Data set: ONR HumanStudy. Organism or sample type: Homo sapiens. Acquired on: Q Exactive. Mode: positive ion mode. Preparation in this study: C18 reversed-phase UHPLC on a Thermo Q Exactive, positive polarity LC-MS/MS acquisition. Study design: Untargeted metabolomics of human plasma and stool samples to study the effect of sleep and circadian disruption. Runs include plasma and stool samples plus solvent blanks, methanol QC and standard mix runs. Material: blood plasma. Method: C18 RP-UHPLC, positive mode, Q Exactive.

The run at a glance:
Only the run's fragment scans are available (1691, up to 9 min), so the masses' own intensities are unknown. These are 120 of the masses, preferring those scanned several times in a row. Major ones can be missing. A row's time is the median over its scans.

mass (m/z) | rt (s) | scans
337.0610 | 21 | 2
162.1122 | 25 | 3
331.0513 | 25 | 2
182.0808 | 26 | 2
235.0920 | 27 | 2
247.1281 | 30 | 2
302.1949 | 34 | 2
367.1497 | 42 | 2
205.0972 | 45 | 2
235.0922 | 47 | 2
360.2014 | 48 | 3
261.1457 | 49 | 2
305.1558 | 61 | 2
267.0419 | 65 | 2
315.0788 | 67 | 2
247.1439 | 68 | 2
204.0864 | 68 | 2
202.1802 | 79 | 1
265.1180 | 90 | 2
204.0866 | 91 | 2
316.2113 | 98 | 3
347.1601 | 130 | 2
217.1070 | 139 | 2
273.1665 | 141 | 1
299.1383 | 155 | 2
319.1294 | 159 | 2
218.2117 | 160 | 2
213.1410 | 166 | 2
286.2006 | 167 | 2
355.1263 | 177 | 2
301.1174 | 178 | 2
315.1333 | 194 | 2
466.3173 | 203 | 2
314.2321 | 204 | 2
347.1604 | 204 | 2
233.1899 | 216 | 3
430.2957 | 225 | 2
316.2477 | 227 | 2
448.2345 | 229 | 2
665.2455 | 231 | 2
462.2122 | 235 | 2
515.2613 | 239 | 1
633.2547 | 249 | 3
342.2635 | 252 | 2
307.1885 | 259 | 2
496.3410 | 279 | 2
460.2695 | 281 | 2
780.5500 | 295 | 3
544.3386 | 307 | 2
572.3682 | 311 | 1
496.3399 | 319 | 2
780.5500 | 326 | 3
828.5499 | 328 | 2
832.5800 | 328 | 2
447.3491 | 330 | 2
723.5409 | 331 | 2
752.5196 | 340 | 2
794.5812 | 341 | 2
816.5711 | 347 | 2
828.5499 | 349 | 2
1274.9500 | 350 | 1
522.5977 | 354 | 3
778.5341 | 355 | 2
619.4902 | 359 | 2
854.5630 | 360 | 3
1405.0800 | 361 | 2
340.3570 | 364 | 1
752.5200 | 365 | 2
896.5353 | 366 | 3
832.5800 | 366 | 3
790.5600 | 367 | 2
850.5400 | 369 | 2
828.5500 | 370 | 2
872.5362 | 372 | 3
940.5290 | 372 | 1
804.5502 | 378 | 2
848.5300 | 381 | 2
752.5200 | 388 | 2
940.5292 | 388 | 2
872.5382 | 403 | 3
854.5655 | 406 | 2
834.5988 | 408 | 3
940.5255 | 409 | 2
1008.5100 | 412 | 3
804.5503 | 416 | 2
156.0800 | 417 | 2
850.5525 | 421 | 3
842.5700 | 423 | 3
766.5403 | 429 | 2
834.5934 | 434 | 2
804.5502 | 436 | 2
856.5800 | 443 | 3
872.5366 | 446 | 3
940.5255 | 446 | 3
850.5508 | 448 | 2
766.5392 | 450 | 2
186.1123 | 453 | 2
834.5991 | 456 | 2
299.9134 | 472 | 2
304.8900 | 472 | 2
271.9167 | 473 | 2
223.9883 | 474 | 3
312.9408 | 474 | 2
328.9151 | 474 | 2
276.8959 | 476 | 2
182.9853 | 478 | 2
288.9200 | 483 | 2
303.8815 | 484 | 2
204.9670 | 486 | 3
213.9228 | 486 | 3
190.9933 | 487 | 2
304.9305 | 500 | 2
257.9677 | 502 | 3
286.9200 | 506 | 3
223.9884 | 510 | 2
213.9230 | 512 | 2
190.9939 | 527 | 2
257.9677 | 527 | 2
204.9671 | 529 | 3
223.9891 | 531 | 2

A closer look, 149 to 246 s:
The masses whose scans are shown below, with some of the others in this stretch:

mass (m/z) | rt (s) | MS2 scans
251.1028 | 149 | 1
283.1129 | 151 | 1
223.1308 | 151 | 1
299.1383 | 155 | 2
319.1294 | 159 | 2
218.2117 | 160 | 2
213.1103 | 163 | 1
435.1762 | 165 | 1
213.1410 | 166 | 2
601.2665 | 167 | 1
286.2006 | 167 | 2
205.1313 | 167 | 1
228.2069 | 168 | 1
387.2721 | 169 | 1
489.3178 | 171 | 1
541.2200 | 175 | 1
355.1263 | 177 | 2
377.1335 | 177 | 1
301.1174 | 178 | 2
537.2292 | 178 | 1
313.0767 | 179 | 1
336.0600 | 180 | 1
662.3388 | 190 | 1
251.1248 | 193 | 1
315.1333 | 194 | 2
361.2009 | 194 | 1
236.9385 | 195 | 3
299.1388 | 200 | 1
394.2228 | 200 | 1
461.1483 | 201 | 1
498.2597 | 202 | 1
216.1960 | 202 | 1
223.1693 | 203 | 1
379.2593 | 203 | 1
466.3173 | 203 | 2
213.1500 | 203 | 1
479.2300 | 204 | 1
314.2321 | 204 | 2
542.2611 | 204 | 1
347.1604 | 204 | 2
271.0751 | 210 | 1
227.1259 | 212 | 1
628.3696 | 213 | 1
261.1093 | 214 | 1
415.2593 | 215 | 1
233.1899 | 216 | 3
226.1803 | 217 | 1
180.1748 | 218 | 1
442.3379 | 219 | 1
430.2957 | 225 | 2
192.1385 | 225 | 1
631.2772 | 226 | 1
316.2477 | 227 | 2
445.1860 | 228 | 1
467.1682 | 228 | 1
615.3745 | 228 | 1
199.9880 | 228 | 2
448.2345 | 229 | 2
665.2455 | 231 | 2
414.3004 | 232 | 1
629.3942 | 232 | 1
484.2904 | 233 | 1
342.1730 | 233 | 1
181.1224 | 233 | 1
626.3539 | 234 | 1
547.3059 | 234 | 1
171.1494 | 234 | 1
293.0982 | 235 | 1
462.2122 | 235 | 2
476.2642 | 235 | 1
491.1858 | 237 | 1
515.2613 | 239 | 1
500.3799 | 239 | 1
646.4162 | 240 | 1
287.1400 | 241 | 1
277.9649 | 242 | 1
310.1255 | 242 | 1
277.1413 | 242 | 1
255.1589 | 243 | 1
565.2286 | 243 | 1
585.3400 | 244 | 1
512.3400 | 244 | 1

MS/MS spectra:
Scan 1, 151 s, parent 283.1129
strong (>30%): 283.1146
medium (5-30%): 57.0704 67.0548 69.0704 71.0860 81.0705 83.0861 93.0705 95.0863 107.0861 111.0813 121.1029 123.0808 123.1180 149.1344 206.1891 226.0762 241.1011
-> Tentative formulas, best first: C21H15O+, score 0.20. Mass differences fit C2H2O to 241.1011. Fragments with one fitting formula: 123.0808 C8H11O+, 95.0863 C7H11+, 81.0705 C6H9+, 71.0860 C5H11+, 57.0704 C4H9+.

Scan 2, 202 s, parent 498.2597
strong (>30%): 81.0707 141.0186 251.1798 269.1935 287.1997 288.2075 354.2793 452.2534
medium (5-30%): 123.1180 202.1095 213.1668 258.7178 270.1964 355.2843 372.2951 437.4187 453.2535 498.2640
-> Mass differences fit CH2O2 to 452.2534. Fragments with one fitting formula: 81.0707 C6H9+.

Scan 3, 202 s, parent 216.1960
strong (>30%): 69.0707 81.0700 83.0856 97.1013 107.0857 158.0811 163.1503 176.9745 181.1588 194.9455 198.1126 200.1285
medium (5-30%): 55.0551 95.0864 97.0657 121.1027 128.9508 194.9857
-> Fragment formulas: 181.1588 C12H21O+, 107.0857 C8H11+, 97.1013 C7H13+, 83.0856 C6H11+. Ion formula C12H26NO2+; adduct and structure open.

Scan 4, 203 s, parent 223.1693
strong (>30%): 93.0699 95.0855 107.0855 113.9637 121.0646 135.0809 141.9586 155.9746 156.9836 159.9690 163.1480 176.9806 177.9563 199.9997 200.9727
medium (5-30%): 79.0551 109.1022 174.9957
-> Fragments: 163.1480 C12H19+, 93.0699 C7H9+. Ion formula C14H23O2+; adduct and structure open. Much of the strong signal is not assigned to this ion.

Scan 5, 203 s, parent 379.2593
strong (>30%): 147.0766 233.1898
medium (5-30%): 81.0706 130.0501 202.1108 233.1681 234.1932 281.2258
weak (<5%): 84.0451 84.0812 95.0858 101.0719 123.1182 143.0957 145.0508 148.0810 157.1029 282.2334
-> Tentative formulas, best first: C21H35N2O4+, score 0.62. Top candidate: [M+H]+ of C21H34N2O4. Under C21H35N2O4+: assigned ions: 233.1898 C16H25O+, 147.0766 C5H11N2O3+, 130.0501 C5H8NO3+, 81.0706 C6H9+.

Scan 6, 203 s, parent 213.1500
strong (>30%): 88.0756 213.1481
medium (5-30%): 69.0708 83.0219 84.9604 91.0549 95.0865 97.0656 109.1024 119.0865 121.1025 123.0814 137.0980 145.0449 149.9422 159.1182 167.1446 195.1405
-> Tentative composition C12H21O3+. A better scan would help confirm this.

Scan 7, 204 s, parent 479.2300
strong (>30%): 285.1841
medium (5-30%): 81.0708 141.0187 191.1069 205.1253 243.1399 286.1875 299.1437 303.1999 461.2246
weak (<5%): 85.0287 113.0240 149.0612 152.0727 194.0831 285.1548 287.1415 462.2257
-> Tentative composition C25H35O9+. A better scan would help confirm this. (p = 0.83)

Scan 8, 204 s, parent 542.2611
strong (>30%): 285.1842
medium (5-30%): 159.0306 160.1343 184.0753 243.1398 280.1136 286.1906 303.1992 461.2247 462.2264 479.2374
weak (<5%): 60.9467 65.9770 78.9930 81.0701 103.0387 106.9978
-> Tentative composition C26H40NO11+. (p = 0.60)

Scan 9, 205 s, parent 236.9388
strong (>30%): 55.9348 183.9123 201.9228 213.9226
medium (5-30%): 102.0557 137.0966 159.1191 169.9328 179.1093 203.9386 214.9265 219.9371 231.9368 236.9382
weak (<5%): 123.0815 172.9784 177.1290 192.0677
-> Likely inorganic or metal-containing ion. (p = 0.80)

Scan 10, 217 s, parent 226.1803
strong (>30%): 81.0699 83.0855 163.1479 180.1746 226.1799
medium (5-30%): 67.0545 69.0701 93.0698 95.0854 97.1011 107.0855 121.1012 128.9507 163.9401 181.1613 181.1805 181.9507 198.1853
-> Ion formula C13H24NO2+; adduct and structure open. (p = 1.00)

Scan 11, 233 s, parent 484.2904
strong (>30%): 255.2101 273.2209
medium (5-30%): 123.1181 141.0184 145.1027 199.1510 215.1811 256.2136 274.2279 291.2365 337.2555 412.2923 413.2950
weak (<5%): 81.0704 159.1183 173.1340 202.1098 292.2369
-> Tentatively Androsterone glucuronide, CC12CCC3C(CCC4CC(OC5OC(C(=O)O)C(O)C(O)C5O)CCC43C)C1CCC2=O or a related isomer (C25H38O8, [M+NH4]+). (p = 0.63) Class: Steroids and steroid derivatives. A better scan would help confirm this.

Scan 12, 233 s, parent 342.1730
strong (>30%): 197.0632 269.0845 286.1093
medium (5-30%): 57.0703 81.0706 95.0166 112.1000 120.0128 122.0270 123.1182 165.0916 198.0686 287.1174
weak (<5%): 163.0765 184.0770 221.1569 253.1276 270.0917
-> C17H28NO4S+; most likely C17H27NO4S as [M+H]+. No structure assigned. (p = 0.77).
Structure candidates for C17H27NO4S [M+H]+, most likely first: CC(C)(C)c1cc(C(C)(C)C)c(SCC(N)C(=O)O)c(O)c1O, p=9%; CC(C)(C)c1cc(O)c(C(C)(C)C)c(SCC(N)C(=O)O)c1O (in silico), p=3%; other, p=88%

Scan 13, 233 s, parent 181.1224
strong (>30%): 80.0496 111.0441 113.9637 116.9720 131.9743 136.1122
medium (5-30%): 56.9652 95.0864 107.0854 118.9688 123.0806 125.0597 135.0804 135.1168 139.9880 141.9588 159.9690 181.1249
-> Fragments: 135.1168 C10H15+, 125.0597 C7H9O2+, 123.0806 C8H11O+, 111.0441 C6H7O2+, 107.0854 C8H11+, 95.0864 C7H11+. C11H17O2+; most likely C11H16O2 as [M+H]+. No structure assigned. Much of the strong signal is not assigned to this ion.

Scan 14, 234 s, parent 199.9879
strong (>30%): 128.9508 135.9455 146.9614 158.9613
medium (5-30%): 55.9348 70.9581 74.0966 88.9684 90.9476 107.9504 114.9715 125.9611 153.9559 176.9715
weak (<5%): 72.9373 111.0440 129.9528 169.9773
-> Likely inorganic or metal-containing ion. (p = 0.80)

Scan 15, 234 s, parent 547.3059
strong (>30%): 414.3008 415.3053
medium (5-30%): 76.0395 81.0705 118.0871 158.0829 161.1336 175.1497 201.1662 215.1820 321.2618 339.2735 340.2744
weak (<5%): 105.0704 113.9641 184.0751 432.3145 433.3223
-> Fragment formulas: 414.3008 C23H44NO3S+, 339.2735 C21H39OS+, 215.1820 C13H27S+, 201.1662 C12H25S+, 118.0871 C5H12NO2+, 76.0395 C2H6NO2+. Tentatively CC(CCC(=O)NCC(=O)O)C1CCC2C3C(O)CC4CC(OS(=O)(=O)O)CCC4(C)C3CCC12C or a related isomer (C26H43NO8S, [M+NH4]+). (p = 0.51). Class: Steroids and steroid derivatives.
Structure candidates for C26H43NO8S [M+NH4]+, most likely first: CC(CCC(=O)NCC(=O)O)C1CCC2C3C(O)CC4CC(OS(=O)(=O)O)CCC4(C)C3CCC12C, p=21%; glycodeoxycholic acid 3-sulfate, CC(CCC(=O)NCC(=O)O)C1CCC2C3CCC4CC(OS(=O)(=O)O)CCC4(C)C3CC(O)C12C, p=5%; glycochenodeoxycholic acid 7-sulfate, CC(CCC(=O)NCC(=O)O)C1CCC2C3C(OS(=O)(=O)O)CC4CC(O)CCC4(C)C3CCC12C, p=3%; other, p=71%

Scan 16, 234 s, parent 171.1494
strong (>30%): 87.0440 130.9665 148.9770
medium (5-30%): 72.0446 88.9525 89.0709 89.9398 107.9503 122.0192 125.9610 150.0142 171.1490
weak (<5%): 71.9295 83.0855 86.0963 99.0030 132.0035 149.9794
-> Tentative composition C9H19N2O+. Much of the strong signal is not assigned to this ion.

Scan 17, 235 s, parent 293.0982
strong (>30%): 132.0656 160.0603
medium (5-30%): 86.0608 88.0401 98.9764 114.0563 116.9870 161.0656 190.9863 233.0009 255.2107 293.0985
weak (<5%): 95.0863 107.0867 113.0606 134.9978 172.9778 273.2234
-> Fragment formulas: 160.0603 C6H10NO4+, 132.0656 C5H10NO3+, 86.0608 C4H8NO+. [M+H]+ of C10H16N2O8; best candidate, uncertain: EDTA, O=C(O)CN(CCN(CC(=O)O)CC(=O)O)CC(=O)O. (p = 0.52).
Structure candidates for C10H16N2O8 [M+H]+, most likely first: EDTA, O=C(O)CN(CCN(CC(=O)O)CC(=O)O)CC(=O)O, p=52%; O=CC(O)N(CCN(CC(=O)O)CC(=O)O)CC(=O)O, p=4%; CN(CCN(C)C(C(=O)O)C(=O)O)C(C(=O)O)C(=O)O, p=3%; O=COCN(CCN(COC=O)CC(=O)O)CC(=O)O, p=3%; other, p=38%

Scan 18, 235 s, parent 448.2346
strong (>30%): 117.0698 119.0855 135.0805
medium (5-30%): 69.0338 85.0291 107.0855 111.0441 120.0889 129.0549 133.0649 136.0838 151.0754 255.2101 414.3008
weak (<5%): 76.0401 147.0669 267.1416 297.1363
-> Tentative composition C24H34NO7+. A better scan would help confirm this. (p = 0.64)

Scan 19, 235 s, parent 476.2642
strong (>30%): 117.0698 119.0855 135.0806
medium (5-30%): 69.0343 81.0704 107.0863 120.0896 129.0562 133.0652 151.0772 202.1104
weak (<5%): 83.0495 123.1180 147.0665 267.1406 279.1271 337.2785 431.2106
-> Tentative composition C26H38NO7+. (p = 0.61)

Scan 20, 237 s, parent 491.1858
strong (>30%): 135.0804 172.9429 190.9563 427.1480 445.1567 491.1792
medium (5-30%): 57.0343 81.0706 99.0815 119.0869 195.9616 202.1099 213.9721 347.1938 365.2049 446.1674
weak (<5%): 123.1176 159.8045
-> Fragments with one fitting formula: 99.0815 C6H11O+, 81.0706 C6H9+, 57.0343 C3H5O+.

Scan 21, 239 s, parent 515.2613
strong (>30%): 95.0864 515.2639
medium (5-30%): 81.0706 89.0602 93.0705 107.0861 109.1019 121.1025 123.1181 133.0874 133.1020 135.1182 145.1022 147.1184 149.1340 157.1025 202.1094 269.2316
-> Tentative composition C27H40NaO8+. (p = 0.53)

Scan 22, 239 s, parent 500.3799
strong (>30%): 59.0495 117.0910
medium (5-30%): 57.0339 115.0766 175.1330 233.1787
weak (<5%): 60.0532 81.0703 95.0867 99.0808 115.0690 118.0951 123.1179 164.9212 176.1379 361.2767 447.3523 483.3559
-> Fragments: 117.0910 C6H13O2+, 59.0495 C3H7O+. Likely PPG (8), CC(O)COC(C)COC(C)COC(C)COC(C)COC(C)COC(C)COC(C)CO (C24H50O9, [M+NH4]+). (p = 0.72).
Structure candidates for C24H50O9 [M+NH4]+, most likely first: PPG (8), CC(O)COC(C)COC(C)COC(C)COC(C)COC(C)COC(C)COC(C)CO, p=72%; CC(O)COC(C)COC(C)COC(C)COCC(C)OCC(C)OCC(C)OCC(C)O, p=6%; other, p=22%

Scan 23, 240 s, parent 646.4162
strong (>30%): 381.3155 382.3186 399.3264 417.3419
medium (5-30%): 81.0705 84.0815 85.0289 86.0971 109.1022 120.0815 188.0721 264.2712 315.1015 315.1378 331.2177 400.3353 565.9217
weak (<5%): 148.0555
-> Peaks explained: 315.1378 C22H19O2+, 109.1022 C8H13+, 85.0289 C4H5O2+. Tentative composition C33H60NO11+.

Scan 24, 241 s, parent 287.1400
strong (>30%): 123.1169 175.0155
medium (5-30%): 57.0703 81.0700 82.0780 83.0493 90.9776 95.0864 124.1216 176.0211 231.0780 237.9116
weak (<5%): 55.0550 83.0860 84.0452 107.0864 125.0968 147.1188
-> C14H24O4P+; most likely C14H23O4P as [M+H]+. No structure assigned. A better scan would help confirm this. (p = 0.84).
Structure candidates for C14H23O4P [M+H]+, most likely first: (3,5-ditert-butylphenyl) dihydrogen phosphate, CC(C)(C)c1cc(OP(=O)(O)O)cc(C(C)(C)C)c1, p=5%; (2,4-ditert-butylphenyl) dihydrogen phosphate, CC(C)(C)c1ccc(OP(=O)(O)O)c(C(C)(C)C)c1, p=4%; dibutyl phenyl phosphate, CCCCOP(=O)(OCCCC)Oc1ccccc1, p=4%; other, p=87%

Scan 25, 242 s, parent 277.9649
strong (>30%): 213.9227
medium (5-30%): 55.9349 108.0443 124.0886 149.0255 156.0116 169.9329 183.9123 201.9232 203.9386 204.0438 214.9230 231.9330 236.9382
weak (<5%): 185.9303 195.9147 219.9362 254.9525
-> Likely inorganic or metal-containing ion. (p = 0.80)

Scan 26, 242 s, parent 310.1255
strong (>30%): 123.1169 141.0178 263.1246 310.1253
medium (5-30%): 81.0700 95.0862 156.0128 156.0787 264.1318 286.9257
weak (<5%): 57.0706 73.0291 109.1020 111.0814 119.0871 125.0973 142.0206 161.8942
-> Tentative composition C13H21NNaO6+. (p = 0.62)

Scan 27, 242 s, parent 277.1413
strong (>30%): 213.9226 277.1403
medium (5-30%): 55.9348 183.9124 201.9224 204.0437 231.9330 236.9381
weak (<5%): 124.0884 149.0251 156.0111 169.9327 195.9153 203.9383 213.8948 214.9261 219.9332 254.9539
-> Tentative composition C14H22NaO4+. This ion alone may not settle the call.

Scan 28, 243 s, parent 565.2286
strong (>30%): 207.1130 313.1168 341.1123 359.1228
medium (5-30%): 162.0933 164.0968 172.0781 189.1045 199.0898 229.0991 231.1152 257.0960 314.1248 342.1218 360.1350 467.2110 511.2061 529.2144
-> Unassigned.

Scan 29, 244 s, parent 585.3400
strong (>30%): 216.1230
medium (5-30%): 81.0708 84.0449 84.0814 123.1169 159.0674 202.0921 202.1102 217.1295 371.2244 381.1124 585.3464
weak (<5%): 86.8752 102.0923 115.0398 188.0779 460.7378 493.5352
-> Tentative composition C29H49N2O10+. (p = 0.58)

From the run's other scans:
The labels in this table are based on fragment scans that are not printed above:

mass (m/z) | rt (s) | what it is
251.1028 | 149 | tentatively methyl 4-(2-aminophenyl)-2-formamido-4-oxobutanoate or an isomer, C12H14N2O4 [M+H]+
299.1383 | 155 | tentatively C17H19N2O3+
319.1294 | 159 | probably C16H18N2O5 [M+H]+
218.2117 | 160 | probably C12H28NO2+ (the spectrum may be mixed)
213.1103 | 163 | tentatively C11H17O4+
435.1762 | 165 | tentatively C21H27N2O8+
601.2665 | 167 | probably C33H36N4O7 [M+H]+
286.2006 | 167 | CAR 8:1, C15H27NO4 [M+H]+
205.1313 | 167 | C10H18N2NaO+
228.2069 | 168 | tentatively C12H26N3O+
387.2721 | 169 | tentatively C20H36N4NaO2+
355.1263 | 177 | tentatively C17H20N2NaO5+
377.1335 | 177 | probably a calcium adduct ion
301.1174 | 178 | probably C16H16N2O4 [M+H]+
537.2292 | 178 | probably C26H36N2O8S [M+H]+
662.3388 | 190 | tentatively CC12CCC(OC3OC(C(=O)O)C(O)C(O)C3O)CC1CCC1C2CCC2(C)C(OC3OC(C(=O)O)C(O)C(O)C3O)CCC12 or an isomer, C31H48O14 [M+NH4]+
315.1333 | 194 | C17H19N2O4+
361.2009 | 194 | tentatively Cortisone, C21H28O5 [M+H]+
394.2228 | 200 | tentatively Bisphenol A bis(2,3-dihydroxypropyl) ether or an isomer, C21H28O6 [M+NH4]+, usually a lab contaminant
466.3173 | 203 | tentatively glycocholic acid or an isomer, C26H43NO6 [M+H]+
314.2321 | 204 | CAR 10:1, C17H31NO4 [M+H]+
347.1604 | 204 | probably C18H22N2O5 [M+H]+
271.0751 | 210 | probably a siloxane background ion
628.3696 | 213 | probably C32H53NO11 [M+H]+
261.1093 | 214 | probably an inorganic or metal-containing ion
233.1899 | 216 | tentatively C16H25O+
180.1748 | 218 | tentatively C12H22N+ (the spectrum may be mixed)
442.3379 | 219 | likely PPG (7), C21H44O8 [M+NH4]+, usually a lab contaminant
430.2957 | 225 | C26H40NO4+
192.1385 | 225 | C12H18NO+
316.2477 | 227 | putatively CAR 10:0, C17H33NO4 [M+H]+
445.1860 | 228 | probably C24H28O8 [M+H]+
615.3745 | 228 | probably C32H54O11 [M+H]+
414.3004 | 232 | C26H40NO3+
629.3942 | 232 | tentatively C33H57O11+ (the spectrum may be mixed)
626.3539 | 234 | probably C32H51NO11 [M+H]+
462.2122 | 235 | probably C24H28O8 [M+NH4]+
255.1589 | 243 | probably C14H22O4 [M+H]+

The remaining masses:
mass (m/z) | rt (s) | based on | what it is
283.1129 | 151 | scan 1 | unlabelled
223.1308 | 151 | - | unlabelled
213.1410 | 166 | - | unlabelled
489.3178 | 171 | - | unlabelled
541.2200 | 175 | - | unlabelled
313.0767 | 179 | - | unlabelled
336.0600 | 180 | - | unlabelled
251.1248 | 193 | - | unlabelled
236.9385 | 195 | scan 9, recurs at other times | probably an inorganic or metal-containing ion (perhaps background, or a peak's tail)
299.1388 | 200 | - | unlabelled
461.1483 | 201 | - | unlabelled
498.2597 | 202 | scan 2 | unlabelled
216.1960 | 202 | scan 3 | probably C12H26NO2+
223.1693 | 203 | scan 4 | probably C14H23O2+ (the spectrum may be mixed)
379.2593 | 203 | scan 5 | unlabelled
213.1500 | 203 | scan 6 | tentatively C12H21O3+
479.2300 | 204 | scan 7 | tentatively C25H35O9+
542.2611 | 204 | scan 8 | tentatively C26H40NO11+
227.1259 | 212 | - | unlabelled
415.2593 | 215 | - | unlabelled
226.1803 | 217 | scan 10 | C13H24NO2+
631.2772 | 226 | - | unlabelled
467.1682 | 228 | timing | probably [M+Na]+ of the molecule that gives 445.1860 (C24H28O8)
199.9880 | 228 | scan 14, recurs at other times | probably an inorganic or metal-containing ion (perhaps background, or a peak's tail)
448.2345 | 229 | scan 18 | tentatively C24H34NO7+
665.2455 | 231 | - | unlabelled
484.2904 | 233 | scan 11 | tentatively Androsterone glucuronide or an isomer, C25H38O8 [M+NH4]+
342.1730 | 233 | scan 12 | probably C17H27NO4S [M+H]+
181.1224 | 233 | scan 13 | probably C11H16O2 [M+H]+ (the spectrum may be mixed)
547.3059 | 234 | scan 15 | tentatively CC(CCC(=O)NCC(=O)O)C1CCC2C3C(O)CC4CC(OS(=O)(=O)O)CCC4(C)C3CCC12C or an isomer, C26H43NO8S [M+NH4]+
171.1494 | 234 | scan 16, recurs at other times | tentatively C9H19N2O+ (the spectrum may be mixed) (perhaps background, or a peak's tail)
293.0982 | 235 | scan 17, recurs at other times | tentatively EDTA, C10H16N2O8 [M+H]+, usually a lab contaminant (perhaps background, or a peak's tail)
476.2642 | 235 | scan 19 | tentatively C26H38NO7+
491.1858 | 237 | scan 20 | unlabelled
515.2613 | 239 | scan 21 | tentatively C27H40NaO8+
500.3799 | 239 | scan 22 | likely PPG (8), C24H50O9 [M+NH4]+, usually a lab contaminant
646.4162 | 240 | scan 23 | tentatively C33H60NO11+
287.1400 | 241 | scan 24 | probably C14H23O4P [M+H]+
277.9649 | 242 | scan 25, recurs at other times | probably an inorganic or metal-containing ion (perhaps background, or a peak's tail)
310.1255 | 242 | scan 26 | tentatively C13H21NNaO6+
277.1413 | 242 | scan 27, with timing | probably [M+Na]+ of the molecule that gives 255.1589 (C14H22O4)
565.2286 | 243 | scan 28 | unlabelled
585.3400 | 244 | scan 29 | tentatively C29H49N2O10+
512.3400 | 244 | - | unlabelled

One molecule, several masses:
- At 228 s, 2 masses probably come from one molecule, C24H28O8: 445.1860 [M+H]+ and 467.1682 [M+Na]+.
- At 243 s, 2 masses probably come from one molecule, C14H22O4: 255.1589 [M+H]+ and 277.1413 [M+Na]+.